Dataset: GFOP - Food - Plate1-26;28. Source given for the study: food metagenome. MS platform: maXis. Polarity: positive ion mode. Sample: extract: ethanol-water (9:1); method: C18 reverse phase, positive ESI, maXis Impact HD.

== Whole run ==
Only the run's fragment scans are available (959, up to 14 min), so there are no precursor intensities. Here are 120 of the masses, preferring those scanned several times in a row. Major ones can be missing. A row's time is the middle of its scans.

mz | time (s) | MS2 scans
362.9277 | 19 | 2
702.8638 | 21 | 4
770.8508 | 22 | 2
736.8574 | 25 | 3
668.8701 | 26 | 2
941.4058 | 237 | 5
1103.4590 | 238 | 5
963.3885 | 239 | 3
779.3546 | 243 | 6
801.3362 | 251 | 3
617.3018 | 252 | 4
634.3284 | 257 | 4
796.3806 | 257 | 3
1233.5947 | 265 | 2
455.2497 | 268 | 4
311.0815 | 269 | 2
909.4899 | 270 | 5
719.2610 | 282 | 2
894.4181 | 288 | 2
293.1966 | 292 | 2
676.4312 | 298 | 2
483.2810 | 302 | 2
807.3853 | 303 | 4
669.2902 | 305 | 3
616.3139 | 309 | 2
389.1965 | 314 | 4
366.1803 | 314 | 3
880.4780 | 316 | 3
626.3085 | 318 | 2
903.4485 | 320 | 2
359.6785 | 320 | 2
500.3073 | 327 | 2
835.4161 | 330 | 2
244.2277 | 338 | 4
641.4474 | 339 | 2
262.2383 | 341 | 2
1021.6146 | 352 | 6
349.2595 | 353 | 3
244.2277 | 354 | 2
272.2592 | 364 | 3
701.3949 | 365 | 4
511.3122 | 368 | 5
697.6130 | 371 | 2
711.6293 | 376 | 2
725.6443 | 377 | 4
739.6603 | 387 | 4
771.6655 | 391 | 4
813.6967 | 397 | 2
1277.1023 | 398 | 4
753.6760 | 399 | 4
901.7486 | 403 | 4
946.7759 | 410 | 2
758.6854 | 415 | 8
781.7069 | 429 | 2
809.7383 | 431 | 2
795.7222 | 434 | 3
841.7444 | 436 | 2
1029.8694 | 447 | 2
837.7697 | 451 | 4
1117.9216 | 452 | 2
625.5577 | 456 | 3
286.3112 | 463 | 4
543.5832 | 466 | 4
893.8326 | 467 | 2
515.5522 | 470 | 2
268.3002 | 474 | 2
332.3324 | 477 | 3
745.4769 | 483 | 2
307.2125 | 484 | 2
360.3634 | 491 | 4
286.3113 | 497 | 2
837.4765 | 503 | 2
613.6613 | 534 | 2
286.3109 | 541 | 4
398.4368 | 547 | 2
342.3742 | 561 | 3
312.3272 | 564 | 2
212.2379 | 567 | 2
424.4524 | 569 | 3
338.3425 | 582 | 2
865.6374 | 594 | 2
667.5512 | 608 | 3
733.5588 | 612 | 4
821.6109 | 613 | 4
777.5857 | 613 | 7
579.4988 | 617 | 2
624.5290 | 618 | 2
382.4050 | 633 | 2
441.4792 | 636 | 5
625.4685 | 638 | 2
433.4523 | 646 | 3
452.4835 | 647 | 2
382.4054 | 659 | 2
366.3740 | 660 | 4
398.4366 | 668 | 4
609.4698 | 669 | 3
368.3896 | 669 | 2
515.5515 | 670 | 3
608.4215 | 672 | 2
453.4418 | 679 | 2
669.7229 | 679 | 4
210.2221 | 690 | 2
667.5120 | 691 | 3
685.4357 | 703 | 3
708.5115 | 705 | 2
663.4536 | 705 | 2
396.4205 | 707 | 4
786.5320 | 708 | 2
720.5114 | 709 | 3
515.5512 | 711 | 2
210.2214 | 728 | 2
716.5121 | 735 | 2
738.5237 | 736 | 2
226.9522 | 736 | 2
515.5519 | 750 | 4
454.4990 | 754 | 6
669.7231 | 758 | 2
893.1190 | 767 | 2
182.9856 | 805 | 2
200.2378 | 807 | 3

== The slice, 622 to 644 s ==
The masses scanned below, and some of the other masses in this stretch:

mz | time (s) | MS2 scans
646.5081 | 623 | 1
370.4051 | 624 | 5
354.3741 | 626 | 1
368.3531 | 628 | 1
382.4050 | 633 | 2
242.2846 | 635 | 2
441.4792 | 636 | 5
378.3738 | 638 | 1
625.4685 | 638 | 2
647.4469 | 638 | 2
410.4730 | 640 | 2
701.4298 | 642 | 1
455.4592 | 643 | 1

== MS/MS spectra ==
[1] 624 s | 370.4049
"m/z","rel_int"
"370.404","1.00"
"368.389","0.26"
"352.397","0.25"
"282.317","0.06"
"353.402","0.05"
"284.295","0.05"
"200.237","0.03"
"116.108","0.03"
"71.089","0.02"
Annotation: Ion C24H52NO+, likely [M+H]+ of C24H51NO; structure open.

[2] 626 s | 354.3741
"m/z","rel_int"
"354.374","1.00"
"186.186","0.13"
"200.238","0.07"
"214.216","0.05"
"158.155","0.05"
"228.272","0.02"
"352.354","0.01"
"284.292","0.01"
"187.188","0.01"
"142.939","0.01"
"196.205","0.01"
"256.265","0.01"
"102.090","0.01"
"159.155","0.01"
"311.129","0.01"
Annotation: [M+H]+ of C23H47NO; a weak lead is N-dodecylundecanamide, CCCCCCCCCCCCNC(=O)CCCCCCCCCC or something close to it. Class: Fatty Acyls.
Chance of each structure for C23H47NO [M+H]+:
  N-dodecylundecanamide, CCCCCCCCCCCCNC(=O)CCCCCCCCCC (36%)
  CCCCCCCCCCCCN(C)C(=O)CCCCCCCCC (in silico) (4%)
  not listed (60%)
Peaks:
  m/z 354.374 precursor
  m/z 256.265 C16H34NO+
  m/z 214.216 C13H28NO+
  m/z 200.238 C13H30N+
  m/z 196.205 C13H26N+
  m/z 186.186 C11H24NO+

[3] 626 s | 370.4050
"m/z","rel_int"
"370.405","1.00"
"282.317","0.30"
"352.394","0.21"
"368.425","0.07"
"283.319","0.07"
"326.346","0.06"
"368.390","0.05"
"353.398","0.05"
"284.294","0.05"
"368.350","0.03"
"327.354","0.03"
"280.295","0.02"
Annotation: Ion formula C24H52NO+; adduct and structure open.
Peaks:
  m/z 370.405 precursor
  m/z 352.394 C24H50N+
  m/z 282.317 C19H40N+

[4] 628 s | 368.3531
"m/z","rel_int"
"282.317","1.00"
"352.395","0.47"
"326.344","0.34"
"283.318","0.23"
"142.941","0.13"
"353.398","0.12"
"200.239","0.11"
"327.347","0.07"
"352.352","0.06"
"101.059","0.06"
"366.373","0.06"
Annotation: Best ion formula, uncertain: C23H46NO2+. This scan alone may not settle the call.
Peaks:
  m/z 326.344 C21H44NO+
  m/z 282.317 C19H40N+

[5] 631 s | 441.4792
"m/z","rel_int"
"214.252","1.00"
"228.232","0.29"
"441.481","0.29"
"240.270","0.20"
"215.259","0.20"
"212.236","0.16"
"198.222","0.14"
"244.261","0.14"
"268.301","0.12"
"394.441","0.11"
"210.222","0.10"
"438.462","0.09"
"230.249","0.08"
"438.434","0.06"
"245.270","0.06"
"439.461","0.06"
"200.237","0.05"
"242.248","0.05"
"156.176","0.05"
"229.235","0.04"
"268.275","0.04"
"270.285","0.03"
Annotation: Tentative formulas, best first: C28H61N2O+ 0.30. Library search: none.

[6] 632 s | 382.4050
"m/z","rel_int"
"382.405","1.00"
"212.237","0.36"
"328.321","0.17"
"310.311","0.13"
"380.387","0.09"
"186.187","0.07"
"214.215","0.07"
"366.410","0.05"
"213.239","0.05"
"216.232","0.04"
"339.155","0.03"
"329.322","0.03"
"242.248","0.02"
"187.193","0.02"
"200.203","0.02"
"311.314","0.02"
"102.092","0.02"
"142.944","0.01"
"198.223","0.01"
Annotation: Ion formula C25H52NO+; adduct and structure open.

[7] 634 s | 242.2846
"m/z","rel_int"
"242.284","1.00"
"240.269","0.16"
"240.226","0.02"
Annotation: Ion formula C16H36N+; adduct and structure open.

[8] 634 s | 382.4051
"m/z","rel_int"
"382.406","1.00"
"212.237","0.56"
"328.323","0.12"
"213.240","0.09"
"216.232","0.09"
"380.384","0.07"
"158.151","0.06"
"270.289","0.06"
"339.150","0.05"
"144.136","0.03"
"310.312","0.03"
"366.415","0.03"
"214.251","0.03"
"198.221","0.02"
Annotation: Ion C25H52NO+, likely [M+H]+ of C25H51NO; structure open. Class: Fatty Acyls. This scan alone may not settle the call.
Chance of each structure for C25H51NO [M+H]+:
  amylamine-C20:0, CCCCCCCCCCCCCCCCCCCC(=O)NCCCCC (13%)
  CCCCCCCCCCCCCCCCCCCC(=O)NCC(C)CC (in silico) (5%)
  not listed (82%)
Peaks:
  m/z 382.406 precursor
  m/z 310.312 C20H40NO+
  m/z 216.232 C13H30NO+
  m/z 212.237 C14H30N+

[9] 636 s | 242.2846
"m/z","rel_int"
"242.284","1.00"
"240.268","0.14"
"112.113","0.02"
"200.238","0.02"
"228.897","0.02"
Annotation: Ion formula C16H36N+; adduct and structure open.

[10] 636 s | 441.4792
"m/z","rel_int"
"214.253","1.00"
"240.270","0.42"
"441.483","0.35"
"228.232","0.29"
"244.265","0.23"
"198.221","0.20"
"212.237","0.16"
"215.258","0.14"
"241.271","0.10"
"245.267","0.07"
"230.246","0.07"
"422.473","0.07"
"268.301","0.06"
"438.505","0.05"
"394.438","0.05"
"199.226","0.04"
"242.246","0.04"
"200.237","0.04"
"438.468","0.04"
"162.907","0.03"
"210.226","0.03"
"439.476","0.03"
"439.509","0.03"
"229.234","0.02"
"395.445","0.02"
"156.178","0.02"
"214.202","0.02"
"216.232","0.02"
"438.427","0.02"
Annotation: Tentative formulas, best first: C28H61N2O+ 0.31. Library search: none.

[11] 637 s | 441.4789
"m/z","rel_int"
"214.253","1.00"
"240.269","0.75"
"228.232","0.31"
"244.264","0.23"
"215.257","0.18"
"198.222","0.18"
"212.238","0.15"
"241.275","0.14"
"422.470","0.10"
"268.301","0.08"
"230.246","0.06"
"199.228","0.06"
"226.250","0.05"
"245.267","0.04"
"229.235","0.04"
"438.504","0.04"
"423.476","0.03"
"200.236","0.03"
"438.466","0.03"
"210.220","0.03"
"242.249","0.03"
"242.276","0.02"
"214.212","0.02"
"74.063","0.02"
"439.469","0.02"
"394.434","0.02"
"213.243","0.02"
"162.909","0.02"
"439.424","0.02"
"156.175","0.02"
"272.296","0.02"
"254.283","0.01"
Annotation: Tentative formulas, best first: C28H61N2O+ 0.45. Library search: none.

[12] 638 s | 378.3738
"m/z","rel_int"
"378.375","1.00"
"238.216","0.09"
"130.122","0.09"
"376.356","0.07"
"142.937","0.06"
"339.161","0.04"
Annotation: Ion formula C25H48NO+; adduct and structure open. This scan alone may not settle the call.

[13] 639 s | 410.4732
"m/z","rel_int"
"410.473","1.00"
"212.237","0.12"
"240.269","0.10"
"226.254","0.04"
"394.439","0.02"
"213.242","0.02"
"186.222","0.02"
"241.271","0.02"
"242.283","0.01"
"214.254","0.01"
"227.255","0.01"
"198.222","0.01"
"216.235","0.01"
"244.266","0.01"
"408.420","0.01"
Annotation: Ion C28H60N+, likely [M]+ of C28H60N; structure open. Class: Organonitrogen compounds.
Peaks:
  m/z 410.473 precursor
  m/z 240.269 C16H34N+
  m/z 226.254 C15H32N+
  m/z 214.254 C14H32N+
  m/z 212.237 C14H30N+
  m/z 198.222 C13H28N+
  m/z 186.222 C12H28N+

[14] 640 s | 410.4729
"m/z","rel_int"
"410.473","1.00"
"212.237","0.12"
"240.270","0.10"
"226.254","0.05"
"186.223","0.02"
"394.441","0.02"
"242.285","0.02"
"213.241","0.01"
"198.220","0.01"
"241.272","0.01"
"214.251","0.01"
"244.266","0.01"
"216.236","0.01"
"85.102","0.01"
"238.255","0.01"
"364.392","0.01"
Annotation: Ion C28H60N+, likely [M]+ of C28H60N; structure open. Class: Organonitrogen compounds.
Peaks:
  m/z 410.473 precursor
  m/z 394.441 C27H56N+
  m/z 242.285 C16H36N+
  m/z 240.270 C16H34N+
  m/z 226.254 C15H32N+
  m/z 212.237 C14H30N+
  m/z 186.223 C12H28N+
  m/z 85.102 C6H13+

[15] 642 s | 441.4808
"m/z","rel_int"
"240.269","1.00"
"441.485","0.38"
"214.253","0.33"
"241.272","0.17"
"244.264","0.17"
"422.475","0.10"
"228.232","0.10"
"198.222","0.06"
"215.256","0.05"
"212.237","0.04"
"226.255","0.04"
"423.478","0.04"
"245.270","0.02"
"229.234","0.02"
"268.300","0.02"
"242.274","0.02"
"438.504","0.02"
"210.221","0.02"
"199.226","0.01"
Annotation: Tentative formulas, best first: C28H61N2O+ 0.17. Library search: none.

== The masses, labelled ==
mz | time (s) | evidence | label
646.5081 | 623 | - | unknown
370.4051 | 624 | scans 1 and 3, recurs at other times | probably C24H51NO [M+H]+ (perhaps background, or a peak's tail)
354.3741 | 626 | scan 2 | tentatively N-dodecylundecanamide or an isomer, C23H47NO [M+H]+, usually a lab contaminant
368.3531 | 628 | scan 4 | tentatively C23H46NO2+
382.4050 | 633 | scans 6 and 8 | probably C25H51NO [M+H]+
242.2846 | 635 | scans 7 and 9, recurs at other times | probably C16H36N+ (perhaps background, or a peak's tail)
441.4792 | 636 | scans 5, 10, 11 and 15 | unknown
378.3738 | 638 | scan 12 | probably C25H48NO+
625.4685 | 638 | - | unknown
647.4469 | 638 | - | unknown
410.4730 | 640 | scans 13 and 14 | probably C28H60N [M]+
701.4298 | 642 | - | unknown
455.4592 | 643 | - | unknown